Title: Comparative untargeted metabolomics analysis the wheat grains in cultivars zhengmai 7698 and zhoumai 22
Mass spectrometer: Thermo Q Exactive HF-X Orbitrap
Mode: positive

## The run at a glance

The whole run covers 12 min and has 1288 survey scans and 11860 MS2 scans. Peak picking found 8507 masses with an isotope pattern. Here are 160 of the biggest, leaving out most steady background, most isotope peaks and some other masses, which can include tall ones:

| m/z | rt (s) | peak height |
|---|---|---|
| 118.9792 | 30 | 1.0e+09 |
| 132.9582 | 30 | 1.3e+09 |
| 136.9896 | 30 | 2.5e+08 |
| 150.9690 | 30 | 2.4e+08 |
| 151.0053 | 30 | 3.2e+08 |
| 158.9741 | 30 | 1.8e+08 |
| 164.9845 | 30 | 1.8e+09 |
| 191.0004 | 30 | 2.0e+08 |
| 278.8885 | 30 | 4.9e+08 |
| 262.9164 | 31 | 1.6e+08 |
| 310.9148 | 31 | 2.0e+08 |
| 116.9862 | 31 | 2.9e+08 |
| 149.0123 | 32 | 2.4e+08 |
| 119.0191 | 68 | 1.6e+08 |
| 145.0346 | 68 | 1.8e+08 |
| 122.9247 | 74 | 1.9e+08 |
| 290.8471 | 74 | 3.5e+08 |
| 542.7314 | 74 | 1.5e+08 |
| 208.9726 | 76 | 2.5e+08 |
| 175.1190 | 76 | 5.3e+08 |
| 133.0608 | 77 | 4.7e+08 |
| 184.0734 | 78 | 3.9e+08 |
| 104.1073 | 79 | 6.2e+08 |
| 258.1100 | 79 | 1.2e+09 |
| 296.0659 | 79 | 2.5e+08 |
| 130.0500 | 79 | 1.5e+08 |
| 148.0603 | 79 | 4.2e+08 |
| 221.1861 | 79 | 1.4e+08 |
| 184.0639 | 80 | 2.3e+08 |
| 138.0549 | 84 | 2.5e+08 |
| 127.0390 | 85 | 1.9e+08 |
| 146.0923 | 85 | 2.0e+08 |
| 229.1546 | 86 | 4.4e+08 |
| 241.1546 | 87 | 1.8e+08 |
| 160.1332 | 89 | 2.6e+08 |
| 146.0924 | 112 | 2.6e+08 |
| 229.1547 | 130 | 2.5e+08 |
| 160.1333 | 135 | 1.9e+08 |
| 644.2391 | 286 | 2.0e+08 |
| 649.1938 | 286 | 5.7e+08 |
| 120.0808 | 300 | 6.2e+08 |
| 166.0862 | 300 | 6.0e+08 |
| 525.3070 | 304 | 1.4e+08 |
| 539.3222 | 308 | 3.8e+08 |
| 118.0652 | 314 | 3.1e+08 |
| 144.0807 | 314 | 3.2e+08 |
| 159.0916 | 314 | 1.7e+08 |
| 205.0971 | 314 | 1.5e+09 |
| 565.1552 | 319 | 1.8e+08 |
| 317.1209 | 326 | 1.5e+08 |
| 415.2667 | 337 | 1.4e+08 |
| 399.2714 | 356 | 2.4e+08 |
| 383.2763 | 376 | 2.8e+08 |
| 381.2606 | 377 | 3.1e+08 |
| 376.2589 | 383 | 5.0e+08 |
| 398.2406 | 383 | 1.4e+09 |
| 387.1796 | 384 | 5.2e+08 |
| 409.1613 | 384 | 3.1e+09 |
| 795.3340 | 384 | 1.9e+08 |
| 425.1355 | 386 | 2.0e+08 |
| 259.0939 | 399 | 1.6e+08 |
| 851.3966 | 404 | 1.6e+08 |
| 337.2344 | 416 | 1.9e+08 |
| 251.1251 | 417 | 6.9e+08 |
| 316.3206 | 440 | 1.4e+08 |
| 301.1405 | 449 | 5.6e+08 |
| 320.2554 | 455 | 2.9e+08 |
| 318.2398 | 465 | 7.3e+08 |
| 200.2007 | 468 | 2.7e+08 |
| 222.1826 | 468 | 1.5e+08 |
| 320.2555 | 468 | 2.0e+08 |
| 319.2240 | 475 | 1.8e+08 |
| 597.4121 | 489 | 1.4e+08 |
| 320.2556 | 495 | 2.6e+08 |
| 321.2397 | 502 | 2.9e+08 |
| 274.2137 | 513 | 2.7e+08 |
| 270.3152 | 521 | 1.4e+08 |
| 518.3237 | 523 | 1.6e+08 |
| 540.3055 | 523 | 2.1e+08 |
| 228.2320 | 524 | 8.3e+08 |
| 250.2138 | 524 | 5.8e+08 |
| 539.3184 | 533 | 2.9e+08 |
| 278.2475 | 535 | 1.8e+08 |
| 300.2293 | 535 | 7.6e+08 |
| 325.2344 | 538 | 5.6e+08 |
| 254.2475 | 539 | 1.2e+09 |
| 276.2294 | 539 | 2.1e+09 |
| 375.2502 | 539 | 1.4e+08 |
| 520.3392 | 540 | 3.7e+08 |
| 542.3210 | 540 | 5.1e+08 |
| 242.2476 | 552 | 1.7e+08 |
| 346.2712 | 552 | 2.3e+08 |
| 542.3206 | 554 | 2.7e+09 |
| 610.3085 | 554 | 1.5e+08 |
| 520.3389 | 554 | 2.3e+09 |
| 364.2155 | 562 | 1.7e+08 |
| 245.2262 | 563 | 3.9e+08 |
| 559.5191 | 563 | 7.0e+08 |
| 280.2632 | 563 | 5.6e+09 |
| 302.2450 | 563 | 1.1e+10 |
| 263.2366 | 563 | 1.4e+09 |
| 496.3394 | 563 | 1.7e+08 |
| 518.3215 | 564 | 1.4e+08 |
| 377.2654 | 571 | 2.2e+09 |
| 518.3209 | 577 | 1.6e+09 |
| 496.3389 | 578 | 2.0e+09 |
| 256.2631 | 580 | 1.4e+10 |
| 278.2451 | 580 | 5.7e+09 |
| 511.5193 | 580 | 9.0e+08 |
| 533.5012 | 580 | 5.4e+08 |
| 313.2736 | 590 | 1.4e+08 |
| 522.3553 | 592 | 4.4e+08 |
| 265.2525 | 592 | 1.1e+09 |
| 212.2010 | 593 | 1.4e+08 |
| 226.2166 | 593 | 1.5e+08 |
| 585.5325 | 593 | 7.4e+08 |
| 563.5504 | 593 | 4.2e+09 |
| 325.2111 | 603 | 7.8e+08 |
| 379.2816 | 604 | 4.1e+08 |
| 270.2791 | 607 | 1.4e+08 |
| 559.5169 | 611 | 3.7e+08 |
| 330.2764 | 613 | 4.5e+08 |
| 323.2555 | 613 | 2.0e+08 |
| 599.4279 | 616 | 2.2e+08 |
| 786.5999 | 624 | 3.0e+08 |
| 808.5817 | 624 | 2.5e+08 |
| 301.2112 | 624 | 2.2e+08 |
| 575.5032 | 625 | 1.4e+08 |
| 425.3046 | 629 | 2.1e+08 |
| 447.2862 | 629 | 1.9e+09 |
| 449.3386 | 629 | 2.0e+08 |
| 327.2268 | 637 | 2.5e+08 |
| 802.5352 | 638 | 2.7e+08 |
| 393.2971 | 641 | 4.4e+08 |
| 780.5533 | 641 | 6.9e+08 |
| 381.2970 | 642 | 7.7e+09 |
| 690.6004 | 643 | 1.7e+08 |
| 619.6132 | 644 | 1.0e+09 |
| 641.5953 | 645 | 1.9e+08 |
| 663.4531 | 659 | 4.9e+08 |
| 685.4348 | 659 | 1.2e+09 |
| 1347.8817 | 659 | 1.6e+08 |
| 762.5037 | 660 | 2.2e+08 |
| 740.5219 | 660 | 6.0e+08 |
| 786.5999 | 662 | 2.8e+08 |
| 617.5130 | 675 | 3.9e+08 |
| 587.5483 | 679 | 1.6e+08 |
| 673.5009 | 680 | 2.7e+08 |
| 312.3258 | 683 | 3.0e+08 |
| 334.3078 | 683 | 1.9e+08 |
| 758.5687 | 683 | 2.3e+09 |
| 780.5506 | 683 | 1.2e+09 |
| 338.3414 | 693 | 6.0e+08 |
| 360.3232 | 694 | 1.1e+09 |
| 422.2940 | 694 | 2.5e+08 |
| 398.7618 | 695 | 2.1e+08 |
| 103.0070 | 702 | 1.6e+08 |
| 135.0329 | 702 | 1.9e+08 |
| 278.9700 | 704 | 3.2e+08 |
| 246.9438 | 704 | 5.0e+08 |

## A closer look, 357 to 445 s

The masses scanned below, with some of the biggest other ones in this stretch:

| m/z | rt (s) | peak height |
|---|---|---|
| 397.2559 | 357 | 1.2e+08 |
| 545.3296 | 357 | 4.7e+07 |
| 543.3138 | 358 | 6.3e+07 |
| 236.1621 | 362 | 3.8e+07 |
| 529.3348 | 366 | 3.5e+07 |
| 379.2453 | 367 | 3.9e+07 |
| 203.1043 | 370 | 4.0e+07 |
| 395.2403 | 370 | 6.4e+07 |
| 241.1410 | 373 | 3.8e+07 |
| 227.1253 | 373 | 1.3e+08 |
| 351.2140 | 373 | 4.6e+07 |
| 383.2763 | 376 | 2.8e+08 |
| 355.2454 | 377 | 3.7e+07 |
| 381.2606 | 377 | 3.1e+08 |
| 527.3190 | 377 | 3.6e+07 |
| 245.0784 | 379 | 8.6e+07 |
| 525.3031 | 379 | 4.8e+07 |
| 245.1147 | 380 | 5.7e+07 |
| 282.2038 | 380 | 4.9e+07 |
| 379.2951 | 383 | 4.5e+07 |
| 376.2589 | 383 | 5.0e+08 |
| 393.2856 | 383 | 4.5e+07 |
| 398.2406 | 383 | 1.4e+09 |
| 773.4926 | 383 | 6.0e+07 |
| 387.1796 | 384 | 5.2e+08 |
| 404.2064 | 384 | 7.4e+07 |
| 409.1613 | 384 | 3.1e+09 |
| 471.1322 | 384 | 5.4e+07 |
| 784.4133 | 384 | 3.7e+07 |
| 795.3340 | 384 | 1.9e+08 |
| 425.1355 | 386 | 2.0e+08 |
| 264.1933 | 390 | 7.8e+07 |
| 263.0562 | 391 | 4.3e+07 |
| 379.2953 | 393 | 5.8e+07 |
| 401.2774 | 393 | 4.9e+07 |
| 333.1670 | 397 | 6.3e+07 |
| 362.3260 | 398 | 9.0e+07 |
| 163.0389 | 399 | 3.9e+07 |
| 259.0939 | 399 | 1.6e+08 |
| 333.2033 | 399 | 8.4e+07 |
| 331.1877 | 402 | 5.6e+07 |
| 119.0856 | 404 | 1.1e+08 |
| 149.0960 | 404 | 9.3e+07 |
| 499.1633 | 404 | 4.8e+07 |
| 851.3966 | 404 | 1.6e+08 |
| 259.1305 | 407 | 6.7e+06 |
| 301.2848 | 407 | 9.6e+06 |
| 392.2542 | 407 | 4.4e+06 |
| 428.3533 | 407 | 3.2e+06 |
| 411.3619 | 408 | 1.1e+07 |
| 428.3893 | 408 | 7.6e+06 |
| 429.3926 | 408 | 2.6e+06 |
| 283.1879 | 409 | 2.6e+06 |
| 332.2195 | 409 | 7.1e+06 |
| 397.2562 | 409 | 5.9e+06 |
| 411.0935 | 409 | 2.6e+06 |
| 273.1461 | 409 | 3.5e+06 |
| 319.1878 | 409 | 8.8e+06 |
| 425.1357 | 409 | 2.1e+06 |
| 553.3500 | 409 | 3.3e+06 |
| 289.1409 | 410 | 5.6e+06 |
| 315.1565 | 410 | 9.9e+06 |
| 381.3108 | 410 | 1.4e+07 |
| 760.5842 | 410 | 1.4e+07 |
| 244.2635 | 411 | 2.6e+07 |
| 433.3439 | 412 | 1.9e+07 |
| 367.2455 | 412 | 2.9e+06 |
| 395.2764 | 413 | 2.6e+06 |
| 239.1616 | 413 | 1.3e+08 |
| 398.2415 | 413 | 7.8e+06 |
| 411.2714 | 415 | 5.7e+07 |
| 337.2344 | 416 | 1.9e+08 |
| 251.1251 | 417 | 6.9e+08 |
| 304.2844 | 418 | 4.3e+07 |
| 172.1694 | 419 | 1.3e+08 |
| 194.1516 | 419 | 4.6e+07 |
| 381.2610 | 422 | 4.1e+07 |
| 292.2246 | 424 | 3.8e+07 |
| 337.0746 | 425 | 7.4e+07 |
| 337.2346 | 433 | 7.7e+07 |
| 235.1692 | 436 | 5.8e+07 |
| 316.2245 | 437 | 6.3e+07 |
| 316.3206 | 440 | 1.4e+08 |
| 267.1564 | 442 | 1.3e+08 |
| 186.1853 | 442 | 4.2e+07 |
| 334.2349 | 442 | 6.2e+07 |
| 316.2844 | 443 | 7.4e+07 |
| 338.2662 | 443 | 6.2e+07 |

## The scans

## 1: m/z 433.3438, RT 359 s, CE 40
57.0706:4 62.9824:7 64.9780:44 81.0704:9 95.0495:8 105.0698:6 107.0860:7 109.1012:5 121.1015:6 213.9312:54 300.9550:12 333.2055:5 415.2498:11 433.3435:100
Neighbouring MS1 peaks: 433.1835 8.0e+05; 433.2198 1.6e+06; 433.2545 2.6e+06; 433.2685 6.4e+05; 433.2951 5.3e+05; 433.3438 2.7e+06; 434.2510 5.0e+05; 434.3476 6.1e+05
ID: By mass alone: 121.1015 C9H13+, 107.0860 C8H11+, 105.0698 C8H9+, 95.0495 C6H7O+, 81.0704 C6H9+. The spectrum may be mixed.

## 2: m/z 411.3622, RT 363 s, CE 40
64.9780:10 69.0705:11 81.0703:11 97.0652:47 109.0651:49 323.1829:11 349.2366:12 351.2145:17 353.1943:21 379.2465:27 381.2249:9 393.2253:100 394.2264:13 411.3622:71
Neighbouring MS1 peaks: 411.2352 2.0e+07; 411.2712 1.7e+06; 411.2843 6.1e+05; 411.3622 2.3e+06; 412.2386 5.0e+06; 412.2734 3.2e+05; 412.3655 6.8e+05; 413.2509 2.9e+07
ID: Fragment formulas: 109.0651 C7H9O+, 97.0652 C6H9O+. Ion formula probably C29H47O+. The spectrum may be mixed.

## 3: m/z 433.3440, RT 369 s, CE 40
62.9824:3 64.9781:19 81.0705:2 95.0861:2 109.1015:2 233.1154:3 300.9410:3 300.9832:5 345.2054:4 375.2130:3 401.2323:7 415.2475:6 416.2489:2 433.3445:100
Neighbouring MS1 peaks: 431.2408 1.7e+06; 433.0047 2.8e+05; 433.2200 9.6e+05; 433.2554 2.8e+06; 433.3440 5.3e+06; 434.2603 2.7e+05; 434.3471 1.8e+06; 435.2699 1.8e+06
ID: The ion is C29H46NaO+. Another ion of the same compound would help confirm this.

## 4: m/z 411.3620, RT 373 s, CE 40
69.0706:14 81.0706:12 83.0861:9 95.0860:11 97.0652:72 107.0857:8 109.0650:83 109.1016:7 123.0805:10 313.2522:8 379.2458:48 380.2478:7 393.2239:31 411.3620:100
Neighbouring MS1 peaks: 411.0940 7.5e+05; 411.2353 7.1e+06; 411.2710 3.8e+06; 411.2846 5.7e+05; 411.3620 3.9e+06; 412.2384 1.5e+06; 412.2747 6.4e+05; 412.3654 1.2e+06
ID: Comes out with scan 3, and the two masses fit one molecule, C29H46O, as [M+Na]+ there and [M+H]+ here. That would make the ion C29H47O+.
Candidates for C29H46O [M+H]+, with the chance of each:
  Stigmasta-4,22-dien-3-one, CCC(C=CC(C)C1CCC2C3CCC4=CC(=O)CCC4(C)C3CCC12C)C(C)C 13%
  not listed 87%

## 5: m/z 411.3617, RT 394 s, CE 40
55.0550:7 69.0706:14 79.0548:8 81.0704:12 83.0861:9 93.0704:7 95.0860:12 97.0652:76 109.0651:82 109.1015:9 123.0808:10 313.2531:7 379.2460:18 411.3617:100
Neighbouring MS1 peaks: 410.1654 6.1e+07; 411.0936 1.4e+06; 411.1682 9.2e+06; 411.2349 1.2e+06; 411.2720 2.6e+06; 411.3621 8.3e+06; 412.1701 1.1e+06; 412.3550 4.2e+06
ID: This mass peaks at the same time as that of scan 3, and together they fit one molecule, C29H46O, as [M+Na]+ there and [M+H]+ here. That would make the ion C29H47O+.
Candidates for C29H46O [M+H]+, with the chance of each:
  Stigmasta-4,22-dien-3-one, CCC(C=CC(C)C1CCC2C3CCC4=CC(=O)CCC4(C)C3CCC12C)C(C)C 21%
  C=C(CCC(C)C1CCC2C3CCC4=CC(=O)CCC4(C)C3CCC12C)C(C)CC 3%
  not listed 76%

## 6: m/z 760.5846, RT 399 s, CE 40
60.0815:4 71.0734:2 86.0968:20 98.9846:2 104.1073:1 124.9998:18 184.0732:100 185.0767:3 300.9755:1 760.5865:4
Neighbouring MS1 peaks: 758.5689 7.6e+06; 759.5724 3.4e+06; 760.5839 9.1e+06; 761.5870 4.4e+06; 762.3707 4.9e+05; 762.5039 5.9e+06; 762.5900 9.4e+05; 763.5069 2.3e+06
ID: Fragments: 184.0732 C5H15NO4P+, 124.9998 C2H6O4P+, 86.0968 C5H12N+. Lipid: PC 34:1 (C42H82NO8P, [M+H]+).

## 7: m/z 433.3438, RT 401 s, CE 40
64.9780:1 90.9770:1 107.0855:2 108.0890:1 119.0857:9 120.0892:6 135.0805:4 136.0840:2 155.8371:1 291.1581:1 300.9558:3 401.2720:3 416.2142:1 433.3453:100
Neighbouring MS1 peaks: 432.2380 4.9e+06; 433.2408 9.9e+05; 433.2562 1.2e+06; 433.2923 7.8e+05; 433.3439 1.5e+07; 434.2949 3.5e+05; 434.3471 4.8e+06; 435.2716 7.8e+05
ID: This mass peaks at the same time as that of scan 4, and the two masses fit one molecule, C29H46O, as [M+H]+ there and [M+Na]+ here. So this ion is probably C29H46NaO+.

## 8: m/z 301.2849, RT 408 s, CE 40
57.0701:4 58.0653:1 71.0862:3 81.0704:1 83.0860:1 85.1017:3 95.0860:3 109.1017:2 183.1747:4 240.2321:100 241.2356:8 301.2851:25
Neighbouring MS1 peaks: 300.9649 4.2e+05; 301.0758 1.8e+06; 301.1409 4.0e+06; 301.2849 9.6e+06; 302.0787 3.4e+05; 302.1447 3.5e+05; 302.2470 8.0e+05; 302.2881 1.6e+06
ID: Peaks explained: 240.2321 C15H30NO+, 57.0701 C4H9+. Likely lauramidopropyl dimethylamine oxide, CCCCCCCCCCCC(=O)NCCC[N+](C)(C)[O-] or a close isomer (C17H36N2O2, [M+H]+). Likely class: Fatty Acyls.

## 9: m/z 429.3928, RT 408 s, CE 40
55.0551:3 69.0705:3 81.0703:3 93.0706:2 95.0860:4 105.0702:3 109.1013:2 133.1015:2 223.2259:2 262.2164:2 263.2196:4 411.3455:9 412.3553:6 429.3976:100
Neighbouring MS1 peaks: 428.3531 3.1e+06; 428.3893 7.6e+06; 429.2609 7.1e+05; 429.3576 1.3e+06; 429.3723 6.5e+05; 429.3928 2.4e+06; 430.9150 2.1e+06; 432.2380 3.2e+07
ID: By mass alone: 105.0702 C8H9+, 95.0860 C7H11+, 81.0703 C6H9+, 69.0705 C5H9+, 55.0551 C4H7+. The spectrum may be mixed.

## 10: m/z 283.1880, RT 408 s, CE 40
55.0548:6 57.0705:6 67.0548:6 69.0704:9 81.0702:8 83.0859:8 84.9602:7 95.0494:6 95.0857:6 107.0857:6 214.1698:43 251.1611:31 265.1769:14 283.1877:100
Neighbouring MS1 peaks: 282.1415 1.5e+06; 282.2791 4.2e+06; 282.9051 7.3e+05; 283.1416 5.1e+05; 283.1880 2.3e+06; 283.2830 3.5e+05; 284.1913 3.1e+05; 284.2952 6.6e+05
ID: Mass differences fit H2O to 265.1769. Fragments: 265.1769 C14H26NaO3+, 83.0859 C6H11+, 81.0702 C6H9+, 69.0704 C5H9+. Likely formula C14H28O4 ([M+Na]+, ion C14H28NaO4+).

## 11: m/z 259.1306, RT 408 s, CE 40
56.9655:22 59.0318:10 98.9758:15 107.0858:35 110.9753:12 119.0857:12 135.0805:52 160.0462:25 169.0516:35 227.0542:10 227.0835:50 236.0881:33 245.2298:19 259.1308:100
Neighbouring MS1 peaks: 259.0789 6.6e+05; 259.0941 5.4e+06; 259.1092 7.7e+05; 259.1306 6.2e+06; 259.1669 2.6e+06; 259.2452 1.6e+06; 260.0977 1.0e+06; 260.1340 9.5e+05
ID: By mass alone: 119.0857 C9H11+, 107.0858 C8H11+. The spectrum may be mixed.

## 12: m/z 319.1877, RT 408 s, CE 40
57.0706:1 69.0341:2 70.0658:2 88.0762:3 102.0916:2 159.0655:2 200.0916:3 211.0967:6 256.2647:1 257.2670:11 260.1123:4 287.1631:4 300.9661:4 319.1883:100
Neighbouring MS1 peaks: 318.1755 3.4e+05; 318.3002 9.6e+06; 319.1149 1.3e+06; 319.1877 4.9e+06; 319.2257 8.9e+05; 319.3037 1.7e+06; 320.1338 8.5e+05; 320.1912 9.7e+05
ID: Mass differences fit CH4O to 287.1631. By mass alone: 102.0916 C5H12NO+, 88.0762 C4H10NO+, 70.0658 C4H8N+, 69.0341 C4H5O+, 57.0706 C4H9+.

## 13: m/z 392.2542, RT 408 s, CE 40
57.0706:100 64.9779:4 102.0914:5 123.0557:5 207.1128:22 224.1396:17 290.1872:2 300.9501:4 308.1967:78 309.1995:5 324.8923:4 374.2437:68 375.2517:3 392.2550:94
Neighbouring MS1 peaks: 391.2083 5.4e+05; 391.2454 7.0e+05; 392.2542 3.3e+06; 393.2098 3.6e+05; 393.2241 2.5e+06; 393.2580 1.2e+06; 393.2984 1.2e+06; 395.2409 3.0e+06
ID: Assigned product ions: 308.1967 C16H26N3O3+, 57.0706 C4H9+. Likely formula C21H33N3O4 ([M+H]+, ion C21H34N3O4+).
Candidates for C21H33N3O4 [M+H]+, with the chance of each:
  CC(C)(C)C(=O)Nc1cc(NC(=O)C(C)(C)C)c(O)c(NC(=O)C(C)(C)C)c1 (in silico) 19%
  not listed 81%

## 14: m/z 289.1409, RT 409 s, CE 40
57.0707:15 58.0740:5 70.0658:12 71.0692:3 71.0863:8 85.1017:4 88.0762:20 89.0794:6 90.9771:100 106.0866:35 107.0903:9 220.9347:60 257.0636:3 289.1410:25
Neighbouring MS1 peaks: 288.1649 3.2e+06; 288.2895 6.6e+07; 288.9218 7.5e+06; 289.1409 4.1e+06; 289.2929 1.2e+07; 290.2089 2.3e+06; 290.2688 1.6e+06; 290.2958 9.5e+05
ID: By mass alone: 106.0866 C4H12NO2+, 88.0762 C4H10NO+, 71.0863 C5H11+, 70.0658 C4H8N+, 57.0707 C4H9+. The spectrum may be mixed.

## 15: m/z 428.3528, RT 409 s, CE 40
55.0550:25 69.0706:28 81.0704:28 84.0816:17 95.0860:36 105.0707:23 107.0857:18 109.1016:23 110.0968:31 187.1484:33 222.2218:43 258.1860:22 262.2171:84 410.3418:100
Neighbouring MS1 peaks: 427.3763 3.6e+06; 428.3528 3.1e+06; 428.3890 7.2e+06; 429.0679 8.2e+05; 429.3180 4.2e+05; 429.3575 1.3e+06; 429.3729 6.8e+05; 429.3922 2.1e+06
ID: By mass alone: 110.0968 C7H12N+, 95.0860 C7H11+, 81.0704 C6H9+, 69.0706 C5H9+, 55.0550 C4H7+. Ranked ion formulas (unconfirmed): C28H46NO2+ 0.98. The spectrum may be mixed.

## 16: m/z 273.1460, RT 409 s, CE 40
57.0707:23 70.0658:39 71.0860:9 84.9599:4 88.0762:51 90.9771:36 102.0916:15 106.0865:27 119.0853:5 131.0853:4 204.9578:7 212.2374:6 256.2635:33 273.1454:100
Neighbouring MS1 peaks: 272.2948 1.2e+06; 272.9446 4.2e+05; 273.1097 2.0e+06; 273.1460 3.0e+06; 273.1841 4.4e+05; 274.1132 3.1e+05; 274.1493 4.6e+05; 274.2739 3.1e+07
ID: Mass differences fit C8H13NO5 to 70.0658. By mass alone: 106.0865 C4H12NO2+, 102.0916 C5H12NO+, 88.0762 C4H10NO+, 70.0658 C4H8N+, 57.0707 C4H9+. The spectrum may be mixed.

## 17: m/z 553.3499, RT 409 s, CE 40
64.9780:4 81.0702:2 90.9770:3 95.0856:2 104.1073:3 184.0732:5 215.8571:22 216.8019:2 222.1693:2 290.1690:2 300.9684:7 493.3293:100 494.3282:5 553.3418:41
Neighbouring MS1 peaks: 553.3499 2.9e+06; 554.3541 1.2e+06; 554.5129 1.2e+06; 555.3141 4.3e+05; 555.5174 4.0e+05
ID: Likely formula C32H50O6 ([M+Na]+, ion C32H50NaO6+).

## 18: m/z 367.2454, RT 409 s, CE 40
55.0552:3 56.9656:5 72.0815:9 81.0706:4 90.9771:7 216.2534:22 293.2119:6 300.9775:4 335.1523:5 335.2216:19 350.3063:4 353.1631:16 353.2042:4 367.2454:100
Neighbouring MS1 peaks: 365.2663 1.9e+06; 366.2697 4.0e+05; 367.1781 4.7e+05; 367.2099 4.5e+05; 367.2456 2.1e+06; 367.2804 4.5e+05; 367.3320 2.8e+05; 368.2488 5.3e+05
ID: By mass alone: 81.0706 C6H9+, 72.0815 C4H10N+.

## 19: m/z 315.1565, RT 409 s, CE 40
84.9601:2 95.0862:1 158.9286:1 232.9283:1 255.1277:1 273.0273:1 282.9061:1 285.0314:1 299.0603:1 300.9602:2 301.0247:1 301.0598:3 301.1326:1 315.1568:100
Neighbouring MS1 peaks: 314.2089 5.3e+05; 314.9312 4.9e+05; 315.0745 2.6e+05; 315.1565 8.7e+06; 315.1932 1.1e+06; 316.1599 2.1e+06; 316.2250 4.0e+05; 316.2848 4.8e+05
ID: Ion formula probably C17H24NaO4+. Another ion of the same compound would help confirm this.

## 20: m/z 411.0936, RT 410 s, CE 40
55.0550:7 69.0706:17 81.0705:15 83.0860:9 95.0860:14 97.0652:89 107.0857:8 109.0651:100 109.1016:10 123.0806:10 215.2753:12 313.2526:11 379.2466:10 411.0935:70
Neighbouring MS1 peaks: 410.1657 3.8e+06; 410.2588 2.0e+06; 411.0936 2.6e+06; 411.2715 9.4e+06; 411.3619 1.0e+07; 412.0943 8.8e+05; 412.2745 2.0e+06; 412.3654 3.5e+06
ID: By mass alone: 109.0651 C7H9O+, 97.0652 C6H9O+, 95.0860 C7H11+, 81.0705 C6H9+, 69.0706 C5H9+. Ranked ion formulas (unconfirmed): C18H19O11+ 0.30. The spectrum may be mixed.

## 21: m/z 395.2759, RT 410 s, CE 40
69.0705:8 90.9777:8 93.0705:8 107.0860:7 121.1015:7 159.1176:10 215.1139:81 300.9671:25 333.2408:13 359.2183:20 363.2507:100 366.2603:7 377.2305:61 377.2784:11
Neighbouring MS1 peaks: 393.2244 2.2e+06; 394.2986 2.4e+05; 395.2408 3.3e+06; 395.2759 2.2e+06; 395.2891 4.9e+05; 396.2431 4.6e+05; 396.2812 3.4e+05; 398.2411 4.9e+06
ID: Mass differences fit CH4O to 363.2507. By mass alone: 159.1176 C12H15+, 121.1015 C9H13+, 107.0860 C8H11+, 93.0705 C7H9+, 69.0705 C5H9+. The spectrum may be mixed.

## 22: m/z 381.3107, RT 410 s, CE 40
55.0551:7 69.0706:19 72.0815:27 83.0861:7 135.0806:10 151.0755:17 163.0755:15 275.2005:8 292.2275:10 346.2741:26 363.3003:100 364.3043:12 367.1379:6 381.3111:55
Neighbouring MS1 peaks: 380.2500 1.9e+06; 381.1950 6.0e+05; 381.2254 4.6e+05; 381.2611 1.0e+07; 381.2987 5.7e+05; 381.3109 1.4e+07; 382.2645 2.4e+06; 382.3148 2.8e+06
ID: Assigned product ions: 363.3003 C22H39N2O2+, 346.2741 C22H36NO2+, 72.0815 C4H10N+. Ion formula probably C22H41N2O3+.

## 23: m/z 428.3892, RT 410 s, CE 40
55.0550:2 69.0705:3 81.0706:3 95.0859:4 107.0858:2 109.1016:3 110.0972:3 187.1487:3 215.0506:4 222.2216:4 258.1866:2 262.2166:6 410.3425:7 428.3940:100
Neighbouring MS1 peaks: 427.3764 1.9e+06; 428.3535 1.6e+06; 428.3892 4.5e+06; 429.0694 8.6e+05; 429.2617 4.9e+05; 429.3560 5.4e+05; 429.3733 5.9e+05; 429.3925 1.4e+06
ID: This mass peaks at the same time as that of scan 3, and together they fit one molecule, C29H46O, as [M+Na]+ there and [M+NH4]+ here. Going by this scan only: By mass alone: 110.0972 C7H12N+, 109.1016 C8H13+, 95.0859 C7H11+, 81.0706 C6H9+, 69.0705 C5H9+.

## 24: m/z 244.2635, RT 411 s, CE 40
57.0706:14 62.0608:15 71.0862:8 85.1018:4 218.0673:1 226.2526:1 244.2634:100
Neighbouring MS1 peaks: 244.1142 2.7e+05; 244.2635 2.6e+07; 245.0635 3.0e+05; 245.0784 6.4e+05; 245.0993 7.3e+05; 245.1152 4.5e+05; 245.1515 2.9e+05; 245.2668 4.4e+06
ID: Fragments: 62.0608 C2H8NO+, 57.0706 C4H9+. The ion is C15H34NO+.

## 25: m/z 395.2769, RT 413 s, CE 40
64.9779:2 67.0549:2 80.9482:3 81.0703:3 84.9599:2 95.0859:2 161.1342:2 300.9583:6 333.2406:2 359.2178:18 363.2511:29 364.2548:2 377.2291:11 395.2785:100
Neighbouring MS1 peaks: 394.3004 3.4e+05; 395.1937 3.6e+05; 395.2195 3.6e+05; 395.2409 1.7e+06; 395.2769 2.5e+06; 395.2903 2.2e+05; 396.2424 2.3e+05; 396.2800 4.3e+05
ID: Mass differences fit CH4O to 363.2511. Fragment formulas: 363.2511 C20H36NaO4+, 95.0859 C7H11+, 81.0703 C6H9+, 67.0549 C5H7+. Ion formula probably C21H40NaO5+. The spectrum may be mixed.

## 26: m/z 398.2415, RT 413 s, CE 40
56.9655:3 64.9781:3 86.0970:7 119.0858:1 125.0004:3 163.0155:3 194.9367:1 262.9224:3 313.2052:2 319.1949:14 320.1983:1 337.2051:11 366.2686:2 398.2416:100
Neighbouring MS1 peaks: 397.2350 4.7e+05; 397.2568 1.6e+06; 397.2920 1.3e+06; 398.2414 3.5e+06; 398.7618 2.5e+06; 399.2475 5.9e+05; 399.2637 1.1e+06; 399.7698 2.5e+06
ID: By mass alone: 119.0858 C9H11+, 86.0970 C5H12N+. The spectrum may be mixed.

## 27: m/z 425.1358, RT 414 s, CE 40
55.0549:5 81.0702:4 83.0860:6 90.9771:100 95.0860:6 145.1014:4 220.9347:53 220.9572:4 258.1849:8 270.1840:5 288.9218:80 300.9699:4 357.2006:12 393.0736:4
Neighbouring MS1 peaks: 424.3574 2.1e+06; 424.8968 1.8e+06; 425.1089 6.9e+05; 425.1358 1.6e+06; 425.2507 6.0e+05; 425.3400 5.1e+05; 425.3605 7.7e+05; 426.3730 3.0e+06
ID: By mass alone: 95.0860 C7H11+, 83.0860 C6H11+, 55.0549 C4H7+. The spectrum may be mixed.

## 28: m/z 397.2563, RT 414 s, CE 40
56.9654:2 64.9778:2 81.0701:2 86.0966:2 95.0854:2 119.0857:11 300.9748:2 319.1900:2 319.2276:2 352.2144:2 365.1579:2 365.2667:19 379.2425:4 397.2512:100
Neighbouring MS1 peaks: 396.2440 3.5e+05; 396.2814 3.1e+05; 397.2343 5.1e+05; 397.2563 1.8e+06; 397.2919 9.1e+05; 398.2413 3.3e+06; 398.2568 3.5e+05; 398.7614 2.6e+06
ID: By mass alone: 119.0857 C9H11+, 95.0854 C7H11+, 86.0966 C5H12N+, 81.0701 C6H9+. The spectrum may be mixed.

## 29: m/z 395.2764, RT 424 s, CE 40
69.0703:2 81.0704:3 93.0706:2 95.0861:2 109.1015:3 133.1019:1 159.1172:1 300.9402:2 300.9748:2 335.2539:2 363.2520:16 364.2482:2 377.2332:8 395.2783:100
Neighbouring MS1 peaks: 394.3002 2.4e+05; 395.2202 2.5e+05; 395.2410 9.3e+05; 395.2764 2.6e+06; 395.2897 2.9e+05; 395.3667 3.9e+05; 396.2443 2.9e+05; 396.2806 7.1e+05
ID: Mass differences fit CH4O to 363.2520. Fragment formulas: 363.2520 C20H36NaO4+, 109.1015 C8H13+, 93.0706 C7H9+, 81.0704 C6H9+. Ion formula probably C21H40NaO5+.

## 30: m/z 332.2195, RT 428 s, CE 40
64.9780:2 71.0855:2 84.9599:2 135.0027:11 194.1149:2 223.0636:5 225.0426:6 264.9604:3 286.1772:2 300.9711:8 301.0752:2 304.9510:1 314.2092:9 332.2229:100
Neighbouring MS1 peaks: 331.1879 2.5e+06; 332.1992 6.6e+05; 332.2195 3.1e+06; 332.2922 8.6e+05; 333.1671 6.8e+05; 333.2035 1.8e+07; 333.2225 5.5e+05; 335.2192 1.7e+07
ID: Reads as metal adduct ion. This scan alone may not settle the call.

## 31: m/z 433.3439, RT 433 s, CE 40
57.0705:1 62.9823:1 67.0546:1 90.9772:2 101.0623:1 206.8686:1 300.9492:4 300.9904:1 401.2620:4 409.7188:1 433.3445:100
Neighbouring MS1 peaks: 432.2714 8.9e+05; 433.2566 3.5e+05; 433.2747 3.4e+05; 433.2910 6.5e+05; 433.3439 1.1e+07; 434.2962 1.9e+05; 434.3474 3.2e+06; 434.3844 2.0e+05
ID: This mass peaks at the same time as that of scan 4, and the two masses fit one molecule, C29H46O, as [M+H]+ there and [M+Na]+ here. The ion is then C29H46NaO+.

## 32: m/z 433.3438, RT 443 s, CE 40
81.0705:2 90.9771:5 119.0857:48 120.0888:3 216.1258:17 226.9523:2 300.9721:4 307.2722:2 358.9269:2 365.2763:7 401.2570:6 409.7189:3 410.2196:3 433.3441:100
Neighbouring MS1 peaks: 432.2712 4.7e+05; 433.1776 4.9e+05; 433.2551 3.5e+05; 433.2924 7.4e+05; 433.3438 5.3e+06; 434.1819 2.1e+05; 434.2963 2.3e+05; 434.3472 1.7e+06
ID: This mass peaks at the same time as that of scan 4, and together they fit one molecule, C29H46O, as [M+H]+ there and [M+Na]+ here. That would make the ion C29H46NaO+.

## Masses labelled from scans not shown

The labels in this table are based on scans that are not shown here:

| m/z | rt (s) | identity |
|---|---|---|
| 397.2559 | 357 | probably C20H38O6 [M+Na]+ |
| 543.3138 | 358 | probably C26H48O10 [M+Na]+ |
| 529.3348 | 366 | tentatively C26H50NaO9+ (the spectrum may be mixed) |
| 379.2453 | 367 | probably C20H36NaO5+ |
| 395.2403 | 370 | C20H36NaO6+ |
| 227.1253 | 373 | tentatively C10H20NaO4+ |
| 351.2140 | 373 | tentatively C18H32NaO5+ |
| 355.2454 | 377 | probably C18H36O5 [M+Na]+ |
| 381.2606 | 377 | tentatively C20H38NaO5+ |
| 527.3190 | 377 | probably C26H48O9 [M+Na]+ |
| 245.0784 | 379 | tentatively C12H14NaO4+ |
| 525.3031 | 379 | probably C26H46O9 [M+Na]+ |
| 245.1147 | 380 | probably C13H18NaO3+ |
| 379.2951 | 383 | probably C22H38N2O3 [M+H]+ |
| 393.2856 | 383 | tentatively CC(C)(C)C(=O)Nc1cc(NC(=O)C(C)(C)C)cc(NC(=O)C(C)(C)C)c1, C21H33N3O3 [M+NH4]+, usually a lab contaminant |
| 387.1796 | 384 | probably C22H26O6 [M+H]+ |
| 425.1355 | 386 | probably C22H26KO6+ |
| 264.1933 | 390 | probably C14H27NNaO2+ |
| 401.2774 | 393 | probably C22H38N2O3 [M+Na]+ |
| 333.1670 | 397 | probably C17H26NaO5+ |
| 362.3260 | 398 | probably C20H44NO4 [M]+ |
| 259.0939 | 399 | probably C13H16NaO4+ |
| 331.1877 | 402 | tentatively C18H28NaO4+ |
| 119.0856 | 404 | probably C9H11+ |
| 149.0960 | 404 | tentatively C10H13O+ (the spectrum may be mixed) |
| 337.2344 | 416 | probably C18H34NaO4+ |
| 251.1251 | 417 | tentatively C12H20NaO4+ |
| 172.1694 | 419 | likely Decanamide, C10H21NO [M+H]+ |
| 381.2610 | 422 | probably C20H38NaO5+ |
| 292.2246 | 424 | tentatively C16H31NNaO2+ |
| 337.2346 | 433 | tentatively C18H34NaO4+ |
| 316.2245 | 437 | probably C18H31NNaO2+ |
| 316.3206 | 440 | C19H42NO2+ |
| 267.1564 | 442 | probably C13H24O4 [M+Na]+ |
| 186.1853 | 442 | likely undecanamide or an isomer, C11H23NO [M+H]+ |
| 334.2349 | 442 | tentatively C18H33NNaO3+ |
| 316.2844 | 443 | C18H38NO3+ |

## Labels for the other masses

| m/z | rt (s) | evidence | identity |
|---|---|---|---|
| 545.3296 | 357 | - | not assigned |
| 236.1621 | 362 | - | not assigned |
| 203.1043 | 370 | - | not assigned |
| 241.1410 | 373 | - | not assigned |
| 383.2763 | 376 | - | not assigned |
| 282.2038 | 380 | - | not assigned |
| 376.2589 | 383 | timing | probably [M+H]+ of the molecule that gives 393.2856 (C21H33N3O3), usually a lab contaminant |
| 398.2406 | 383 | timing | probably [M+Na]+ of the molecule that gives 393.2856 (C21H33N3O3), usually a lab contaminant |
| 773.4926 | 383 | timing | probably [2M+Na]+ of the molecule that gives 393.2856 (C21H33N3O3), usually a lab contaminant |
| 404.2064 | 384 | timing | probably [M+NH4]+ of the molecule that gives 387.1796 (C22H26O6) |
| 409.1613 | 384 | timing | probably [M+Na]+ of the molecule that gives 387.1796 (C22H26O6) |
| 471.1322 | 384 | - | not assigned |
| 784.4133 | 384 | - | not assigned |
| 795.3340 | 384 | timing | probably [2M+Na]+ of the molecule that gives 387.1796 (C22H26O6) |
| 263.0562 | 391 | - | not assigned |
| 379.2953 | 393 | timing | probably [M+H]+ of the molecule that gives 401.2774 (C22H38N2O3) |
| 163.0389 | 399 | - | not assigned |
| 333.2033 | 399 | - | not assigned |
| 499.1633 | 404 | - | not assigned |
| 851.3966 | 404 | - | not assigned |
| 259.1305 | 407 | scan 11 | not assigned |
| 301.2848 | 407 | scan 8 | likely lauramidopropyl dimethylamine oxide or an isomer, C17H36N2O2 [M+H]+, usually a lab contaminant |
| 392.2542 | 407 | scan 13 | probably C21H33N3O4 [M+H]+ |
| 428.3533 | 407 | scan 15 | not assigned |
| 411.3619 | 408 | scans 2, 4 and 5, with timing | probably [M+H]+ of the molecule that gives 433.3439 (C29H46O) |
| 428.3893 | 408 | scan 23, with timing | probably [M+NH4]+ of the molecule that gives 433.3439 (C29H46O) |
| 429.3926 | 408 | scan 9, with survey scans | probably an isotope peak of 428.3893 |
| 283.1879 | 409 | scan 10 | probably C14H28O4 [M+Na]+ |
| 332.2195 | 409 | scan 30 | probably a metal adduct ion |
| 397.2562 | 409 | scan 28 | not assigned |
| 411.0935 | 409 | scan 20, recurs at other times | not assigned (perhaps background, or a peak's tail) |
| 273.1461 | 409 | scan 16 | not assigned |
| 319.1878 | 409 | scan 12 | not assigned |
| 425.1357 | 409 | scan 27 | not assigned |
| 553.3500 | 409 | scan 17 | probably C32H50O6 [M+Na]+ |
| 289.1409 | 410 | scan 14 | not assigned |
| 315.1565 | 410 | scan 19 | tentatively C17H24NaO4+ |
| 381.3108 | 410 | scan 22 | tentatively C22H41N2O3+ |
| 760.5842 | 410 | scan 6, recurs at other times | PC 34:1, C42H82NO8P [M+H]+ (perhaps background, or a peak's tail) |
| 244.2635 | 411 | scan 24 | C15H34NO+ |
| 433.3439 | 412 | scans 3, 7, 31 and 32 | probably C29H46O [M+Na]+ |
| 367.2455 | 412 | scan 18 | not assigned |
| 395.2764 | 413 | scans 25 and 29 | tentatively C21H40NaO5+ (the spectrum may be mixed) |
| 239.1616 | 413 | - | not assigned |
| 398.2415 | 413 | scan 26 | not assigned |
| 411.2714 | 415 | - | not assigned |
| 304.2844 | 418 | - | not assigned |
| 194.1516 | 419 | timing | probably [M+Na]+ of the molecule that gives 172.1694 (likely Decanamide) |
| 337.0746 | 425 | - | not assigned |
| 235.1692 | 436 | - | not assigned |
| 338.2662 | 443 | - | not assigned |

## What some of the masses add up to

- At 383 s, 4 masses probably come from one molecule, tentatively CC(C)(C)C(=O)Nc1cc(NC(=O)C(C)(C)C)cc(NC(=O)C(C)(C)C)c1 (C21H33N3O3), usually a lab contaminant: 393.2856 [M+NH4]+, 376.2589 [M+H]+, 398.2406 [M+Na]+ and 773.4926 [2M+Na]+.
- At 384 s, 4 masses probably come from one molecule, C22H26O6: 387.1796 [M+H]+, 409.1613 [M+Na]+, 404.2064 [M+NH4]+ and 795.3340 [2M+Na]+.
- At 393 s, 2 masses probably come from one molecule, C22H38N2O3: 401.2774 [M+Na]+ and 379.2953 [M+H]+.
- At 412 s, 3 masses probably come from one molecule, C29H46O: 433.3439 [M+Na]+, 411.3619 [M+H]+ and 428.3893 [M+NH4]+.
- At 419 s, 2 masses probably come from one molecule, likely Decanamide (C10H21NO): 172.1694 [M+H]+ and 194.1516 [M+Na]+.